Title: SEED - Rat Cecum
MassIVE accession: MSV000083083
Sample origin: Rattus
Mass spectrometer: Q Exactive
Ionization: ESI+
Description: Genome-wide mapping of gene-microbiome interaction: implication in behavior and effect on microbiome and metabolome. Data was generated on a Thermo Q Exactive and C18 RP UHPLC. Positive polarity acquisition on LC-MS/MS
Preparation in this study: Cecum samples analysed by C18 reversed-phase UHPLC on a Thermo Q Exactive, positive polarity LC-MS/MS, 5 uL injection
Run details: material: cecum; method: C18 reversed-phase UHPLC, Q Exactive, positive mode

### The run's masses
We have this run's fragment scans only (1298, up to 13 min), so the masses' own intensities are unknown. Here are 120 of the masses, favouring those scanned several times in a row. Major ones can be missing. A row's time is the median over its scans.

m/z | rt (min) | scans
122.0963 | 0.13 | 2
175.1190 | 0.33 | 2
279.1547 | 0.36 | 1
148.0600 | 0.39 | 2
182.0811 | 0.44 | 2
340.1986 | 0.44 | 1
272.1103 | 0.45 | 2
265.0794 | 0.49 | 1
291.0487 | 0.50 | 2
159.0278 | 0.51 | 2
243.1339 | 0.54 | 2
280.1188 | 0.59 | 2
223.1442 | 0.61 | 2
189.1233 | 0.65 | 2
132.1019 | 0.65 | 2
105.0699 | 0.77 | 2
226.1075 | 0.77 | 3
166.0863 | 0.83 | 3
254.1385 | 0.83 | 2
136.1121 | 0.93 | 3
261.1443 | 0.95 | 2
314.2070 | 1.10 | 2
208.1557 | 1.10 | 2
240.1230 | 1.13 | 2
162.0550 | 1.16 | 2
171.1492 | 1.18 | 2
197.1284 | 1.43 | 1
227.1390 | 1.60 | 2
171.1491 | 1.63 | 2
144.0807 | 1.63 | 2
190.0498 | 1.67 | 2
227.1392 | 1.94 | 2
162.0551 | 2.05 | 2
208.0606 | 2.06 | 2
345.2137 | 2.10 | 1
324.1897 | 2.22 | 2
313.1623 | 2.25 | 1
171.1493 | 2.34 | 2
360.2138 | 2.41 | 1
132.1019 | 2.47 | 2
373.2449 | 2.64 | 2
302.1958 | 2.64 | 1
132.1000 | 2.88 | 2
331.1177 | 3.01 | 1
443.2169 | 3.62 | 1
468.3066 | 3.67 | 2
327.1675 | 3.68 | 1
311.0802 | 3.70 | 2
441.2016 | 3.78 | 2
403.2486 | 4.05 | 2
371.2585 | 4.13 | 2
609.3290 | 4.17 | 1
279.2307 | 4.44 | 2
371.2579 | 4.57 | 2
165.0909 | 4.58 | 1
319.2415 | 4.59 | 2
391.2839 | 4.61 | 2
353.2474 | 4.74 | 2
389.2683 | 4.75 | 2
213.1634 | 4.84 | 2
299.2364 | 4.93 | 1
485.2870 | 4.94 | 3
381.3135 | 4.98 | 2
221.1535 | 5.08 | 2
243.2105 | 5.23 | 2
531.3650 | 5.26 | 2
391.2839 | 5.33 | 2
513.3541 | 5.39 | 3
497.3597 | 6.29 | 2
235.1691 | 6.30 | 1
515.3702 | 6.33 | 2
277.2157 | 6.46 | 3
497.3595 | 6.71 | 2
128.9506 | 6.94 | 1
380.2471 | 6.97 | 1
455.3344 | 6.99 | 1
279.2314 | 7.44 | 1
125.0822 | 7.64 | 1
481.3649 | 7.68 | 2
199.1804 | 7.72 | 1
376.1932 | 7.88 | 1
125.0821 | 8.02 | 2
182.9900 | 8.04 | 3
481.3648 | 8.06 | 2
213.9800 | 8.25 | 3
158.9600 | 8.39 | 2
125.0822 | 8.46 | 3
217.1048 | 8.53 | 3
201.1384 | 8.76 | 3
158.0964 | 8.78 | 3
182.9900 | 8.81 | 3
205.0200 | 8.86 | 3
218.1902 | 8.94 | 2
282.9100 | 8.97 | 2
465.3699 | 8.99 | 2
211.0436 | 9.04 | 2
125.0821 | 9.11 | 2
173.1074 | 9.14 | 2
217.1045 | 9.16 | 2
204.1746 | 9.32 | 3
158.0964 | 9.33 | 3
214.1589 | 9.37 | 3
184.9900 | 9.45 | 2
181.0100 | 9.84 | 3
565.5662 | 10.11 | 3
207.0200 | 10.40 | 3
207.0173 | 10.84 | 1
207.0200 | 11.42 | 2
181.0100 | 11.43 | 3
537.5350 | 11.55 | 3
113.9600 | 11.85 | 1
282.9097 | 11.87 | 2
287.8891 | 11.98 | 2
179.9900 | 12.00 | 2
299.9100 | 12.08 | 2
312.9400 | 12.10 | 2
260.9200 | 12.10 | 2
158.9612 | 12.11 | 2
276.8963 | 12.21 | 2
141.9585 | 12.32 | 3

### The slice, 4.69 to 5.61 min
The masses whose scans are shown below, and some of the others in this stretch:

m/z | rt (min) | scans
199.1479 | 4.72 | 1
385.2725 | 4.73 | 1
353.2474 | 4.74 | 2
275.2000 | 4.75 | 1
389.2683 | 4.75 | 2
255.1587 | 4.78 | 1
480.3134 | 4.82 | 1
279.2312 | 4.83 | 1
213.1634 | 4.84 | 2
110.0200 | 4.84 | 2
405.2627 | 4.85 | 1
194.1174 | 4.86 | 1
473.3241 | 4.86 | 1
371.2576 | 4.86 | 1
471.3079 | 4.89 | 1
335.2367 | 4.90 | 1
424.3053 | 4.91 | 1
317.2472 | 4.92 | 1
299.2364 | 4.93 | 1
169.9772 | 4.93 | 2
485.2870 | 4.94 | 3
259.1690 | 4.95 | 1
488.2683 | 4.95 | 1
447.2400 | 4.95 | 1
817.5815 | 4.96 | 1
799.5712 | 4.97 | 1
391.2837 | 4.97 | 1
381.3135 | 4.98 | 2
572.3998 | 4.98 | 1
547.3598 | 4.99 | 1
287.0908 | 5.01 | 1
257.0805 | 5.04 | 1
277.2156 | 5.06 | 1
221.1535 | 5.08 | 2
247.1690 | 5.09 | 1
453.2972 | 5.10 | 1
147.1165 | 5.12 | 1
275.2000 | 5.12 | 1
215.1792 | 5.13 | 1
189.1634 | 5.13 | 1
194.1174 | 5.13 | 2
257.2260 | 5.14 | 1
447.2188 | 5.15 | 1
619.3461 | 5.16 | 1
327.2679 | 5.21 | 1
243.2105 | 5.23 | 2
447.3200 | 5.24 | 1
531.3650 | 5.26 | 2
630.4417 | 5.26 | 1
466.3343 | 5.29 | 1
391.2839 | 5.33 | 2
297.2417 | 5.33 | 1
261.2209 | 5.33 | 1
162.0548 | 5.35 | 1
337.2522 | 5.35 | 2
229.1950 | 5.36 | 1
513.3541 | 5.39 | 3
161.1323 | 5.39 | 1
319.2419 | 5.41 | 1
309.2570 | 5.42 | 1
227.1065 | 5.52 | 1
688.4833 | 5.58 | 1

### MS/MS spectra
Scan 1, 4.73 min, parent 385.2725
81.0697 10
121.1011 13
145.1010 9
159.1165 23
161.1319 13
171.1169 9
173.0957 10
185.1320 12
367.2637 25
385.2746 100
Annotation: Best ion formula, uncertain: C25H37O3+. Estimated probability 0.80.
Peaks:
  81.0697 C6H9+
  121.1011 C9H13+
  145.1010 C11H13+
  159.1165 C12H15+
  161.1319 C12H17+
  171.1169 C13H15+
  173.0957 C12H13O+
  185.1320 C14H17+
  367.2637 C25H35O2+ loss of H2O
  385.2746 C25H37O3+ precursor

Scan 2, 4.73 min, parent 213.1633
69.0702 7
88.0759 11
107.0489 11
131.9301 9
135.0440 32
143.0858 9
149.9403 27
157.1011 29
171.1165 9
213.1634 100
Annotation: Ion formula C16H21+; adduct and structure open.

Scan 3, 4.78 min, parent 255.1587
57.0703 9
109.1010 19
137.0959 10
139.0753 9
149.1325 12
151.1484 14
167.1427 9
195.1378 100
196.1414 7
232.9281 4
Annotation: Ion C14H23O4+, likely [M+H]+ of C14H22O4; structure open. Estimated probability 0.90.
Peaks:
  57.0703 C4H9+ loss of C10H14O4
  109.1010 C8H13+ loss of C6H10O4
  137.0959 C9H13O+ loss of C5H10O3
  139.0753 C8H11O2+ loss of C6H12O2
  149.1325 C11H17+ loss of C3H6O4
  151.1484 C11H19+ loss of C3H4O4
  167.1427 C11H19O+ loss of C3H4O3
  195.1378 C12H19O2+ loss of C2H4O2

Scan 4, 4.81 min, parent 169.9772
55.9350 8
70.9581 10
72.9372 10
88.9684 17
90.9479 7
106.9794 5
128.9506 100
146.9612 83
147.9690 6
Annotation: Likely inorganic or metal-containing ion. Estimated probability 0.80.

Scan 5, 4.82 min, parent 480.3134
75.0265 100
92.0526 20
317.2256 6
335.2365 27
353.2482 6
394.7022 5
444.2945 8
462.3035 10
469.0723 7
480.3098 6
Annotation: Ion formula C27H46NO4S+; adduct and structure open. Estimated probability 1.00. Class: Steroids and steroid derivatives.
Peaks:
  75.0265 C3H7S+
  92.0526 C3H10NS+
  317.2256 C24H29+
  335.2365 C24H31O+
  353.2482 C24H33O2+
  444.2945 C27H42NO2S+ loss of 2 H2O
  462.3035 C27H44NO3S+ loss of H2O
  480.3098 C27H46NO4S+ precursor

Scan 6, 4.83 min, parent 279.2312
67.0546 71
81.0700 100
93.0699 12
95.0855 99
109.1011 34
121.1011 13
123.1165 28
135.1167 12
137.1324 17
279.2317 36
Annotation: Ion formula C18H31O2+; adduct and structure open. Estimated probability 1.00. Class: Fatty Acyls.
Peaks:
  67.0546 C5H7+
  81.0700 C6H9+ loss of C12H22O2
  93.0699 C7H9+ loss of C11H22O2
  95.0855 C7H11+ loss of C11H20O2
  109.1011 C8H13+ loss of C10H18O2
  121.1011 C9H13+ loss of C9H18O2
  123.1165 C9H15+ loss of C9H16O2
  135.1167 C10H15+ loss of C8H16O2
  137.1324 C10H17+ loss of C8H14O2
  279.2317 C18H31O2+ precursor

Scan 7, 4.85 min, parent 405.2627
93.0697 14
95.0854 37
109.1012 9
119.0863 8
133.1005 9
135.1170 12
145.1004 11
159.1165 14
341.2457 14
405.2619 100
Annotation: Ion formula C24H37O5+; adduct and structure open. Estimated probability 0.98. Class: Steroids and steroid derivatives.
Peaks:
  93.0697 C7H9+
  95.0854 C7H11+
  109.1012 C8H13+
  119.0863 C9H11+
  133.1005 C10H13+
  135.1170 C10H15+
  145.1004 C11H13+
  159.1165 C12H15+
  405.2619 C24H37O5+ precursor

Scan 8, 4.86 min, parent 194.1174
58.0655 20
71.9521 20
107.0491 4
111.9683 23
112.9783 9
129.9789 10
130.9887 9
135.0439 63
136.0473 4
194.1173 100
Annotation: Ion C11H16NO2+, likely [M]+ of C11H16NO2; structure open. Estimated probability 0.81.
Structure candidates for C11H16NO2 [M]+, most likely first:
  (4-carboxyphenyl)methyl-trimethylazanium, C[N+](C)(C)Cc1ccc(C(=O)O)cc1: 48%
  (3-carboxyphenyl)methyl-trimethylazanium, C[N+](C)(C)Cc1cccc(C(=O)O)c1: 3%
  something else: 49%
Peaks:
  58.0655 C3H8N+ loss of C8H8O2
  107.0491 C7H7O+ loss of C4H9NO
  135.0439 C8H7O2+ loss of C3H9N
  194.1173 C11H16NO2+ precursor

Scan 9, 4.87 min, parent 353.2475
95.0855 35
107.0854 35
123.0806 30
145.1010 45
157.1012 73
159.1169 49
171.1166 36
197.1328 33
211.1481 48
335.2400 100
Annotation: Ion formula C24H33O2+; adduct and structure open. Estimated probability 0.99. Class: Steroids and steroid derivatives.
Peaks:
  95.0855 C7H11+
  107.0854 C8H11+
  123.0806 C8H11O+
  145.1010 C11H13+
  157.1012 C12H13+ loss of C12H20O2
  159.1169 C12H15+ loss of C12H18O2
  171.1166 C13H15+ loss of C11H18O2
  197.1328 C15H17+ loss of C9H16O2
  211.1481 C16H19+ loss of C8H14O2

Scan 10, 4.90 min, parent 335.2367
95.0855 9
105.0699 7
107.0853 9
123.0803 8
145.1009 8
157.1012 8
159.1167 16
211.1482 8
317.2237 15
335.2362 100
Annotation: Best ion formula, uncertain: C24H31O+. A better scan would help confirm this. Estimated probability 0.86.
Peaks:
  95.0855 C7H11+
  105.0699 C8H9+
  107.0853 C8H11+
  123.0803 C8H11O+
  145.1009 C11H13+ loss of C13H18O
  157.1012 C12H13+ loss of C12H18O
  159.1167 C12H15+ loss of C12H16O
  211.1482 C16H19+ loss of C8H12O
  335.2362 C24H31O+ precursor

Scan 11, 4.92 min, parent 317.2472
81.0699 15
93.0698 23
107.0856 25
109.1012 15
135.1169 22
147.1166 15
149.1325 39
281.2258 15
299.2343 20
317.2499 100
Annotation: [M+H]+ of C21H32O2. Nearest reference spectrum pregnenolone, CC(=O)C1CCC2C3CC=C4CC(O)CCC4(C)C3CCC12C; the fit is partial, so an isomer is as likely. Class: Lipids and lipid-like molecules > Steroids and steroid derivatives.
Peaks:
  81.0699 C6H9+
  93.0698 C7H9+
  107.0856 C8H11+
  109.1012 C8H13+
  135.1169 C10H15+ loss of C11H18O2
  147.1166 C11H15+ loss of C10H18O2
  149.1325 C11H17+ loss of C10H16O2
  281.2258 C21H29+ loss of 2 H2O
  317.2499 C21H33O2+ precursor

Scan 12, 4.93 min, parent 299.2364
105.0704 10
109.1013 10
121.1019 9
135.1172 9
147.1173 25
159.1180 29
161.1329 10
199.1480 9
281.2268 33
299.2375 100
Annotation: Elutes with scan 11, and the two masses fit one molecule, C21H32O2, as [M+H]+ there and [M+H-H2O]+ here. So this ion is probably C21H31O+.
Peaks:
  105.0704 C8H9+ loss of C13H22O
  109.1013 C8H13+ loss of C13H18O
  121.1019 C9H13+ loss of C12H18O
  135.1172 C10H15+ loss of C11H16O
  147.1173 C11H15+ loss of C10H16O
  161.1329 C12H17+ loss of C9H14O
  199.1480 C15H19+ loss of C6H12O
  281.2268 C21H29+ loss of H2O
  299.2375 C21H31O+ precursor

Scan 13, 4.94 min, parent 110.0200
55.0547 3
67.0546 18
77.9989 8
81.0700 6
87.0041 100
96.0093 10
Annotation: Likely inorganic or metal-containing ion. A better scan would help confirm this. Estimated probability 0.90.

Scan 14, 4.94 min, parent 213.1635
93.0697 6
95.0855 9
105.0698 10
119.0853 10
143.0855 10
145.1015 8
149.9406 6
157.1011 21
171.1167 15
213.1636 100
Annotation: Ion formula C16H21+; adduct and structure open. Estimated probability 1.00.
Peaks:
  93.0697 C7H9+ loss of C9H12
  95.0855 C7H11+ loss of C9H10
  105.0698 C8H9+ loss of C8H12
  119.0853 C9H11+ loss of C7H10
  143.0855 C11H11+ loss of C5H10
  145.1015 C11H13+ loss of C5H8
  157.1011 C12H13+ loss of C4H8
  171.1167 C13H15+ loss of C3H6
  213.1636 C16H21+ precursor

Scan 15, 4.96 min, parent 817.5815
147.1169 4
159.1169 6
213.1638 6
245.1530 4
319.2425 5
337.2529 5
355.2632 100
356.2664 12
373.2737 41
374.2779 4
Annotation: Ion formula C48H81O10+; adduct and structure open. Estimated probability 1.00. Class: Steroids and steroid derivatives.
Peaks:
  147.1169 C11H15+
  159.1169 C12H15+
  213.1638 C16H21+
  245.1530 C16H21O2+
  319.2425 C24H31+
  337.2529 C24H33O+
  355.2632 C24H35O2+
  373.2737 C24H37O3+

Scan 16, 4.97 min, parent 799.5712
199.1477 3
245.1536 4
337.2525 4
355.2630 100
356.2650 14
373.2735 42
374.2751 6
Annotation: Ion formula C48H79O9+; adduct and structure open. Another ion of the same compound would help confirm this. Estimated probability 0.97.
Peaks:
  355.2630 C24H35O2+
  373.2735 C24H37O3+

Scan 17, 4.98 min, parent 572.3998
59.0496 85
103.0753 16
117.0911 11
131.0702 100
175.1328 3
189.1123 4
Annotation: Ion C27H58NO11+, likely [M+NH4]+ of C27H54O11; structure open. Estimated probability 0.99.
Structure candidates for C27H54O11 [M+NH4]+, most likely first:
  CC(O)COC(C)COC(C)COC(C)COC(C)COC(C)COC(C)COC(C)COC(C)C(=O)O (in silico): 10%
  CC(O)COC(C)COC(C)COC(C)C(=O)OC(C)COC(C)COC(C)COC(C)COC(C)CO: 8%
  CC(O)COC(C)COC(C)COC(C)COC(C)COC(C)COC(C)COC(C)COCCC(=O)O: 7%
  something else: 75%
Peaks:
  59.0496 C3H7O+
  103.0753 C5H11O2+
  117.0911 C6H13O2+
  131.0702 C6H11O3+
  189.1123 C9H17O4+

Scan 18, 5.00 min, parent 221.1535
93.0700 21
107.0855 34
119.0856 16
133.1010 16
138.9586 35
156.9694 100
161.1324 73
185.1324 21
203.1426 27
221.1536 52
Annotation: Ion C14H21O2+, likely [M+H]+ of C14H20O2; structure open. Estimated probability 0.89.
Structure candidates for C14H20O2 [M+H]+, most likely first:
  C=C1CCCC2(C)CC3OC(=O)CC3CC12: 10%
  something else: 90%
Peaks:
  93.0700 C7H9+ loss of C7H12O2
  107.0855 C8H11+ loss of C6H10O2
  119.0856 C9H11+ loss of C5H10O2
  133.1010 C10H13+ loss of C4H8O2
  161.1324 C12H17+ loss of C2H4O2
  185.1324 C14H17+ loss of 2 H2O
  203.1426 C14H19O+ loss of H2O
  221.1536 C14H21O2+ precursor

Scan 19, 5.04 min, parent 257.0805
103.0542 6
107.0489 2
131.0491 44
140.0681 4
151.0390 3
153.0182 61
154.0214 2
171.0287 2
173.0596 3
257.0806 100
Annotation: Pinocembrin, C15H12O4, [M+H]+, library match (level 2). SMILES O=C1CC(c2ccccc2)Oc2cc(O)cc(O)c21. Class: Phenylpropanoids and polyketides / Flavonoids.
Peaks:
  103.0542 C8H7+ loss of C7H6O4
  107.0489 C7H7O+ loss of C8H6O3
  131.0491 C9H7O+ loss of C6H6O3
  151.0390 C8H7O3+ loss of C7H6O
  153.0182 C7H5O4+ loss of C8H8
  173.0596 C11H9O2+ loss of C4H4O2
  257.0806 C15H13O4+ precursor

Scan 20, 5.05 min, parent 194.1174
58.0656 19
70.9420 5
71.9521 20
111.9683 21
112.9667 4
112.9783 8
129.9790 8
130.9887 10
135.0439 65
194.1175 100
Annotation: Ion C11H16NO2+, likely [M]+ of C11H16NO2; structure open. Estimated probability 0.81.
Structure candidates for C11H16NO2 [M]+, most likely first:
  (4-carboxyphenyl)methyl-trimethylazanium, C[N+](C)(C)Cc1ccc(C(=O)O)cc1: 48%
  (3-carboxyphenyl)methyl-trimethylazanium, C[N+](C)(C)Cc1cccc(C(=O)O)c1: 3%
  something else: 49%
Peaks:
  58.0656 C3H8N+ loss of C8H8O2
  135.0439 C8H7O2+ loss of C3H9N
  194.1175 C11H16NO2+ precursor

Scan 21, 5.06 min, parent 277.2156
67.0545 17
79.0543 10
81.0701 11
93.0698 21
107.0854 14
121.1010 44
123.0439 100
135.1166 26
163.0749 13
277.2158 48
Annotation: Ion formula C18H29O2+; adduct and structure open. Estimated probability 1.00. Class: Fatty Acyls.
Peaks:
  67.0545 C5H7+
  79.0543 C6H7+ loss of C12H22O2
  81.0701 C6H9+ loss of C12H20O2
  93.0698 C7H9+ loss of C11H20O2
  107.0854 C8H11+ loss of C10H18O2
  121.1010 C9H13+ loss of C9H16O2
  123.0439 C7H7O2+ loss of C11H22
  135.1166 C10H15+ loss of C8H14O2
  163.0749 C10H11O2+ loss of C8H18
  277.2158 C18H29O2+ precursor

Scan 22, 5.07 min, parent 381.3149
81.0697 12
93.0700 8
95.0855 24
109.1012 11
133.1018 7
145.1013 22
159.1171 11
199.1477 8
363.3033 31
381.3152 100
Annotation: Ion formula C27H41O+; adduct and structure open. Estimated probability 0.94. Class: Steroids and steroid derivatives.
Peaks:
  81.0697 C6H9+
  93.0700 C7H9+
  95.0855 C7H11+
  109.1012 C8H13+
  133.1018 C10H13+
  145.1013 C11H13+
  159.1171 C12H15+
  199.1477 C15H19+ loss of C12H22O
  363.3033 C27H39+ loss of H2O
  381.3152 C27H41O+ precursor

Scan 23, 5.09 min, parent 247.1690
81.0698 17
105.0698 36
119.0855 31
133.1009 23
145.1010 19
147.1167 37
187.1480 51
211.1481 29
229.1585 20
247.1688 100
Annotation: Ion formula C16H23O2+; adduct and structure open. Estimated probability 1.00.
Peaks:
  81.0698 C6H9+ loss of C10H14O2
  105.0698 C8H9+ loss of C8H14O2
  119.0855 C9H11+ loss of C7H12O2
  133.1009 C10H13+ loss of C6H10O2
  145.1010 C11H13+ loss of C5H10O2
  147.1167 C11H15+ loss of C5H8O2
  187.1480 C14H19+ loss of C2H4O2
  211.1481 C16H19+ loss of 2 H2O
  229.1585 C16H21O+ loss of H2O
  247.1688 C16H23O2+ precursor

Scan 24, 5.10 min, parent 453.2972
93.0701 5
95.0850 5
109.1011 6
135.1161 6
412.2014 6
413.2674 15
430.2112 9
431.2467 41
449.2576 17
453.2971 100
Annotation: Ion formula C27H42NaO4+; adduct and structure open. Another ion of the same compound would help confirm this.

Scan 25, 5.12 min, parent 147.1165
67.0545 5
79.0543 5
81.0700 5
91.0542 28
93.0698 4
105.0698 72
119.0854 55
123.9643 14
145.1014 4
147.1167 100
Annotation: Ion formula C11H15+; adduct and structure open. Estimated probability 1.00.
Peaks:
  67.0545 C5H7+ loss of C6H8
  79.0543 C6H7+ loss of C5H8
  81.0700 C6H9+ loss of C5H6
  91.0542 C7H7+ loss of C4H8
  93.0698 C7H9+ loss of C4H6
  105.0698 C8H9+ loss of C3H6
  119.0854 C9H11+ loss of C2H4
  147.1167 C11H15+ precursor

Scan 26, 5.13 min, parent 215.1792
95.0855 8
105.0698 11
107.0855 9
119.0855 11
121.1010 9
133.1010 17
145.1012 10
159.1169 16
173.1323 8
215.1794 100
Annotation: Ion formula C16H23+; adduct and structure open. Estimated probability 1.00.
Peaks:
  95.0855 C7H11+ loss of C9H12
  105.0698 C8H9+ loss of C8H14
  107.0855 C8H11+ loss of C8H12
  119.0855 C9H11+ loss of C7H12
  121.1010 C9H13+ loss of C7H10
  133.1010 C10H13+ loss of C6H10
  145.1012 C11H13+ loss of C5H10
  159.1169 C12H15+ loss of C4H8
  173.1323 C13H17+ loss of C3H6
  215.1794 C16H23+ precursor

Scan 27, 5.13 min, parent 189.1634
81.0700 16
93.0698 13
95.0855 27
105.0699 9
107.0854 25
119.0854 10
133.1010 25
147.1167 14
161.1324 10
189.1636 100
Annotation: Ion formula C14H21+; adduct and structure open. Estimated probability 1.00.
Peaks:
  81.0700 C6H9+ loss of C8H12
  93.0698 C7H9+ loss of C7H12
  95.0855 C7H11+ loss of C7H10
  105.0699 C8H9+ loss of C6H12
  107.0854 C8H11+ loss of C6H10
  119.0854 C9H11+ loss of C5H10
  133.1010 C10H13+ loss of C4H8
  147.1167 C11H15+ loss of C3H6
  161.1324 C12H17+ loss of C2H4
  189.1636 C14H21+ precursor

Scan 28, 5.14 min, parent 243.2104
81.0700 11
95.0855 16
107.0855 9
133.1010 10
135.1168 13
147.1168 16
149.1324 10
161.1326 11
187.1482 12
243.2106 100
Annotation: Ion formula C18H27+; adduct and structure open. Estimated probability 1.00.
Peaks:
  81.0700 C6H9+ loss of C12H18
  95.0855 C7H11+ loss of C11H16
  107.0855 C8H11+ loss of C10H16
  133.1010 C10H13+ loss of C8H14
  135.1168 C10H15+ loss of C8H12
  147.1168 C11H15+ loss of C7H12
  149.1324 C11H17+ loss of C7H10
  161.1326 C12H17+ loss of C6H10
  187.1482 C14H19+ loss of C4H8
  243.2106 C18H27+ precursor

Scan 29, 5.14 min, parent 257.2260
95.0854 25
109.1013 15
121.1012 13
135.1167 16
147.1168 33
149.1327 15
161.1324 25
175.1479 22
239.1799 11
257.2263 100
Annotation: Ion formula C19H29+; adduct and structure open. Estimated probability 1.00. Class: Steroids and steroid derivatives.
Structure candidates, most likely first:
  Androstane-3,17-diol, CC12CCC3C(CCC4CC(O)CCC43C)C1CCC2O as [M+H-2H2O]+: 14%
  CC12CCCC1C1CC=C3CC(O)CCC3(C)C1CC2 as [M+H-H2O]+: 9%
  CC12CCCC=C1CCC1C2CCC2(C)C(O)CCC12 as [M+H-H2O]+: 9%
  something else: 68%
Peaks:
  95.0854 C7H11+ loss of C12H18
  109.1013 C8H13+ loss of C11H16
  121.1012 C9H13+ loss of C10H16
  135.1167 C10H15+ loss of C9H14
  147.1168 C11H15+ loss of C8H14
  149.1327 C11H17+ loss of C8H12
  161.1324 C12H17+ loss of C7H12
  175.1479 C13H19+ loss of C6H10
  257.2263 C19H29+ precursor

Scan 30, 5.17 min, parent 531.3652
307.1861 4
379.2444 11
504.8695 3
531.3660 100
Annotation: Best ion formula, uncertain: C30H52NaO6+. Estimated probability 0.90.
Peaks:
  379.2444 C20H36NaO5+ loss of C10H16O
  531.3660 C30H52NaO6+ precursor

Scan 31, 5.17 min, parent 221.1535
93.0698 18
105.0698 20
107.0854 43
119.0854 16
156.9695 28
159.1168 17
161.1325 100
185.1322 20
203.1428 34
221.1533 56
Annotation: Ion formula C14H21O2+; adduct and structure open. Estimated probability 1.00.
Peaks:
  93.0698 C7H9+ loss of C7H12O2
  105.0698 C8H9+ loss of C6H12O2
  107.0854 C8H11+ loss of C6H10O2
  119.0854 C9H11+ loss of C5H10O2
  159.1168 C12H15+ loss of C2H6O2
  161.1325 C12H17+ loss of C2H4O2
  185.1322 C14H17+ loss of 2 H2O
  203.1428 C14H19O+ loss of H2O
  221.1533 C14H21O2+ precursor

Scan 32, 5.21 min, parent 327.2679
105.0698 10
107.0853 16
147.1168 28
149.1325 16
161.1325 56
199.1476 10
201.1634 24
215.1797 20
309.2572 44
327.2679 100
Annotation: Ion formula C23H35O+; adduct and structure open. Estimated probability 1.00. Class: Steroids and steroid derivatives.
Structure candidates for C23H34O [M+H]+, most likely first:
  C=C1C=CCC23CCC4C(CCC5CC(O)CCC54C)C2CCC13: 7%
  C#CC(C)C1CCC2C3CC=C4CC(O)CCC4(C)C3CCC12C: 6%
  CC1CC(O)CC2CCC3=C4CCC5CCCCC5C4=CCC3C12: 3%
  something else: 84%
Peaks:
  105.0698 C8H9+
  107.0853 C8H11+
  147.1168 C11H15+ loss of C12H20O
  149.1325 C11H17+ loss of C12H18O
  161.1325 C12H17+ loss of C11H18O
  199.1476 C15H19+ loss of C8H16O
  201.1634 C15H21+ loss of C8H14O
  215.1797 C16H23+ loss of C7H12O
  309.2572 C23H33+ loss of H2O
  327.2679 C23H35O+ precursor

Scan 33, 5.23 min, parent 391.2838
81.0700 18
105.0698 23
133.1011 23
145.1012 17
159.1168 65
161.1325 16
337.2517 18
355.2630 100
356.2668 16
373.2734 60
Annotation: Ion C24H39O4+, likely [M+H]+ of C24H38O4; structure open. Estimated probability 0.81. Class: Steroids and steroid derivatives.
Structure candidates for C24H38O4 [M+H]+, most likely first:
  CC(CCC(=O)O)C1CCC2C3CC(=O)C4CC(O)CCC4(C)C3CCC12C: 9%
  3beta,7beta-Dihydroxychol-5-en-24-oic Acid, CC(CCC(=O)O)C1CCC2C3C(O)C=C4CC(O)CCC4(C)C3CCC12C: 5%
  something else: 86%
Peaks:
  81.0700 C6H9+
  105.0698 C8H9+
  133.1011 C10H13+
  145.1012 C11H13+
  159.1168 C12H15+
  161.1325 C12H17+
  337.2517 C24H33O+ loss of 3 H2O
  355.2630 C24H35O2+ loss of 2 H2O
  373.2734 C24H37O3+ loss of H2O

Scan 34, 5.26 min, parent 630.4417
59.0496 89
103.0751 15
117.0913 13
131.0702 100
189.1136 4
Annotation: Ion C30H64NO12+, likely [M+NH4]+ of C30H60O12; structure open. Estimated probability 0.96.
Structure candidates for C30H60O12 [M+NH4]+, most likely first:
  CC(O)COC(C)COC(C)COC(C)COC(C)COC(C)COC(C)COC(C)COC(C)COC(C)C(=O)O (in silico): 11%
  CC(O)COC(C)COC(C)COC(C)COC(C)COC(C)COC(C)COC(C)COC(C)COCCC(=O)O: 4%
  something else: 85%
Peaks:
  59.0496 C3H7O+
  103.0751 C5H11O2+
  117.0913 C6H13O2+
  131.0702 C6H11O3+

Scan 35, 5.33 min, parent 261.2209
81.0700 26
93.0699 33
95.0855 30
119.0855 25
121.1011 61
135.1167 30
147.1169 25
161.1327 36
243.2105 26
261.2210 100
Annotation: Ion formula C18H29O+; adduct and structure open. Estimated probability 1.00.
Peaks:
  81.0700 C6H9+ loss of C12H20O
  93.0699 C7H9+ loss of C11H20O
  95.0855 C7H11+ loss of C11H18O
  119.0855 C9H11+ loss of C9H18O
  121.1011 C9H13+ loss of C9H16O
  135.1167 C10H15+ loss of C8H14O
  147.1169 C11H15+ loss of C7H14O
  161.1327 C12H17+ loss of C6H12O
  243.2105 C18H27+ loss of H2O
  261.2210 C18H29O+ precursor

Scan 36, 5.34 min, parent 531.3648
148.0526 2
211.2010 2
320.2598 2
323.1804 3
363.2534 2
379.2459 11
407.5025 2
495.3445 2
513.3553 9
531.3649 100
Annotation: Ion formula C30H52NaO6+; adduct and structure open. Estimated probability 0.91.
Structure candidates for C30H52O6 [M+Na]+, most likely first:
  CC(=CCCC(C)(O)C1CCC(C2(C)CCC(C3(C)CCC(C(C)(C)O)O3)O2)O1)CCC1OC1(C)C: 12%
  something else: 88%
Peaks:
  148.0526 C9H8O2+•
  363.2534 C22H35O4+ loss of C8H17NaO2
  379.2459 C20H36NaO5+ loss of C10H16O
  513.3553 C30H50NaO5+ loss of H2O
  531.3649 C30H52NaO6+ precursor

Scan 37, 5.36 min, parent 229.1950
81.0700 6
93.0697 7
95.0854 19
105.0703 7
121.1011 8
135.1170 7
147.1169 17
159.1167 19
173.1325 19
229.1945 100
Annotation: Ion formula C17H25+; adduct and structure open. Estimated probability 0.99.
Peaks:
  81.0700 C6H9+ loss of C11H16
  93.0697 C7H9+ loss of C10H16
  95.0854 C7H11+ loss of C10H14
  105.0703 C8H9+ loss of C9H16
  121.1011 C9H13+ loss of C8H12
  135.1170 C10H15+ loss of C7H10
  147.1169 C11H15+ loss of C6H10
  159.1167 C12H15+ loss of C5H10
  173.1325 C13H17+ loss of C4H8
  229.1945 C17H25+ precursor

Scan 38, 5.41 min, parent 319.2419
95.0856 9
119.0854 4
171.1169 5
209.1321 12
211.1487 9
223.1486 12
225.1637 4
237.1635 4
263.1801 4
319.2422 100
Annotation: Ion formula C24H31+; adduct and structure open. Estimated probability 0.90.
Peaks:
  95.0856 C7H11+
  119.0854 C9H11+
  171.1169 C13H15+ loss of C11H16
  209.1321 C16H17+ loss of C8H14
  211.1487 C16H19+ loss of C8H12
  223.1486 C17H19+ loss of C7H12
  225.1637 C17H21+ loss of C7H10
  237.1635 C18H21+ loss of C6H10
  263.1801 C20H23+ loss of C4H8
  319.2422 C24H31+ precursor

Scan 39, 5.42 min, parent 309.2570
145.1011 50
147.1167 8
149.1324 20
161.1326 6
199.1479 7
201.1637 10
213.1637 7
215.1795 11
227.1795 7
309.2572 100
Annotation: Ion formula C23H33+; adduct and structure open. Possibly formed in the source. Estimated probability 0.96.
Peaks:
  145.1011 C11H13+ loss of C12H20
  147.1167 C11H15+ loss of C12H18
  149.1324 C11H17+ loss of C12H16
  161.1326 C12H17+ loss of C11H16
  199.1479 C15H19+ loss of C8H14
  201.1637 C15H21+ loss of C8H12
  213.1637 C16H21+ loss of C7H12
  215.1795 C16H23+ loss of C7H10
  227.1795 C17H23+ loss of C6H10
  309.2572 C23H33+ precursor

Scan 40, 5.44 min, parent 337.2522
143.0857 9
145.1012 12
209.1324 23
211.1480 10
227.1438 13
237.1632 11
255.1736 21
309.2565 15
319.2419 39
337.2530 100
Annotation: Ion formula C24H33O+; adduct and structure open. Estimated probability 0.90.
Peaks:
  143.0857 C11H11+ loss of C13H22O
  145.1012 C11H13+ loss of C13H20O
  209.1324 C16H17+ loss of C8H16O
  211.1480 C16H19+ loss of C8H14O
  227.1438 C16H19O+ loss of C8H14
  237.1632 C18H21+ loss of C6H12O
  255.1736 C18H23O+ loss of C6H10
  309.2565 C23H33+ loss of CO
  319.2419 C24H31+ loss of H2O
  337.2530 C24H33O+ precursor

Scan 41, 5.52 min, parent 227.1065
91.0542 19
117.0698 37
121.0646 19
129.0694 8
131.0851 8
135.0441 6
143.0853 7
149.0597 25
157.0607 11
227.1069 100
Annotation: Ion formula C15H15O2+; adduct and structure open. Estimated probability 1.00.
Peaks:
  91.0542 C7H7+ loss of C8H8O2
  117.0698 C9H9+ loss of C6H6O2
  121.0646 C8H9O+ loss of C7H6O
  129.0694 C10H9+ loss of C5H6O2
  131.0851 C10H11+ loss of C5H4O2
  135.0441 C8H7O2+ loss of C7H8
  143.0853 C11H11+ loss of C4H4O2
  149.0597 C9H9O2+ loss of C6H6
  227.1069 C15H15O2+ precursor

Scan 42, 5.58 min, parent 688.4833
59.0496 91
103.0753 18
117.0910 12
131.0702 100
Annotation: Ion C33H70NO13+, likely [M+NH4]+ of C33H66O13; structure open. Estimated probability 0.96. Class: Organooxygen compounds.
Structure candidates for C33H66O13 [M+NH4]+, most likely first:
  CC(O)COC(C)COC(C)COC(C)COC(C)COC(C)COC(C)COC(C)COC(C)COC(C)COC(C)C(=O)O (in silico): 10%
  CC(O)COC(C)COC(C)COC(C)COC(C)COC(C)COC(C)COC(C)COC(C)COC(C)COCCC(=O)O: 8%
  something else: 82%
Peaks:
  59.0496 C3H7O+
  103.0753 C5H11O2+
  117.0910 C6H13O2+
  131.0702 C6H11O3+

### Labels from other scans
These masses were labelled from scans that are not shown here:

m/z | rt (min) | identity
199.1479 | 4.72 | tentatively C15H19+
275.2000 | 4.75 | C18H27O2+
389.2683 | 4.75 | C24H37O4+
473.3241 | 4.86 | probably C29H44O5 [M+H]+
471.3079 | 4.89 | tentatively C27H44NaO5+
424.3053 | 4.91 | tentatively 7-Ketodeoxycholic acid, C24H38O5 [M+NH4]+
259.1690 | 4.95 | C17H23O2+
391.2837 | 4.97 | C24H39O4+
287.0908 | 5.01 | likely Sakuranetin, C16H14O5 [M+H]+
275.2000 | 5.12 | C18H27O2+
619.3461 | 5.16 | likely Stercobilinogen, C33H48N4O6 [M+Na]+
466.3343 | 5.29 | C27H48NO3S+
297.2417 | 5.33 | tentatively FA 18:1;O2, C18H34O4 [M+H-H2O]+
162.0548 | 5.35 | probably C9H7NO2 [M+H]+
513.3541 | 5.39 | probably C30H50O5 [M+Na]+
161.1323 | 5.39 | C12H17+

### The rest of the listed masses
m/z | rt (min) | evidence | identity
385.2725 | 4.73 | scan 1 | tentatively C25H37O3+
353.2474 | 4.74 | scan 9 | C24H33O2+
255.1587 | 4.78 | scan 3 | probably C14H22O4 [M+H]+
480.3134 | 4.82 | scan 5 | C27H46NO4S+
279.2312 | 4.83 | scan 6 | C18H31O2+
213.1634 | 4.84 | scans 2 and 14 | probably C16H21+
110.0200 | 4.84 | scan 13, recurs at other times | probably an inorganic or metal-containing ion (perhaps background, or a peak's tail)
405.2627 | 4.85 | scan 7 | C24H37O5+
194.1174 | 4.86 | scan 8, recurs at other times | probably C11H16NO2 [M]+ (perhaps background, or a peak's tail)
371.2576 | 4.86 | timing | probably [M+H-2H2O]+ of the molecule that gives 424.3053 (tentatively 7-Ketodeoxycholic acid)
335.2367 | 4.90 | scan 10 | tentatively C24H31O+
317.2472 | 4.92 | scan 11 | tentatively pregnenolone or an isomer, C21H32O2 [M+H]+
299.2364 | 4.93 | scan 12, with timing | probably [M+H-H2O]+ of the molecule that gives 317.2472 (tentatively pregnenolone or an isomer)
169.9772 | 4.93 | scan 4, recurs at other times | probably an inorganic or metal-containing ion (perhaps background, or a peak's tail)
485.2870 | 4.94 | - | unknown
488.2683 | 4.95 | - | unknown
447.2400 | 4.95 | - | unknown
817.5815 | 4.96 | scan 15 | C48H81O10+
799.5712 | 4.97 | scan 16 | probably C48H79O9+
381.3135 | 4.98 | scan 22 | C27H41O+
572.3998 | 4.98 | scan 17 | probably C27H54O11 [M+NH4]+
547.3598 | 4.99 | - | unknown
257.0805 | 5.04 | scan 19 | putatively Pinocembrin, C15H12O4 [M+H]+
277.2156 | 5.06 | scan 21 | C18H29O2+
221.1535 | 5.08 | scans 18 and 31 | probably C14H20O2 [M+H]+
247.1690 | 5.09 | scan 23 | C16H23O2+
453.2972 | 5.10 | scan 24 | probably C27H42NaO4+
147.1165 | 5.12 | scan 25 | C11H15+
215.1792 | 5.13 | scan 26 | C16H23+
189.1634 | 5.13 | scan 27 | C14H21+
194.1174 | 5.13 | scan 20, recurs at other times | probably C11H16NO2 [M]+ (perhaps background, or a peak's tail)
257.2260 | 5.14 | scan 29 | C19H29+
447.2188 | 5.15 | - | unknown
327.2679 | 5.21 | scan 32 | C23H35O+
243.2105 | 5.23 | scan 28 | C18H27+
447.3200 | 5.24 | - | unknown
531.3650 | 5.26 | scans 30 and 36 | tentatively C30H52NaO6+
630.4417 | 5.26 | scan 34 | probably C30H60O12 [M+NH4]+
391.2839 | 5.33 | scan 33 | probably C24H38O4 [M+H]+
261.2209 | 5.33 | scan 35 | C18H29O+
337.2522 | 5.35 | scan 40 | C24H33O+
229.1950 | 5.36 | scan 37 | C17H25+
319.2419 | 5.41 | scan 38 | C24H31+
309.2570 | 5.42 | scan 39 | probably C23H33+
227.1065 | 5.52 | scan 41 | C15H15O2+
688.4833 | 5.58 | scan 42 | probably C33H66O13 [M+NH4]+

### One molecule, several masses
- At 4.91 min, 2 masses probably come from one molecule, tentatively 7-Ketodeoxycholic acid (C24H38O5): 424.3053 [M+NH4]+ and 371.2576 [M+H-2H2O]+.
- At 4.92 min, 2 masses probably come from one molecule, tentatively pregnenolone or an isomer (C21H32O2): 317.2472 [M+H]+ and 299.2364 [M+H-H2O]+.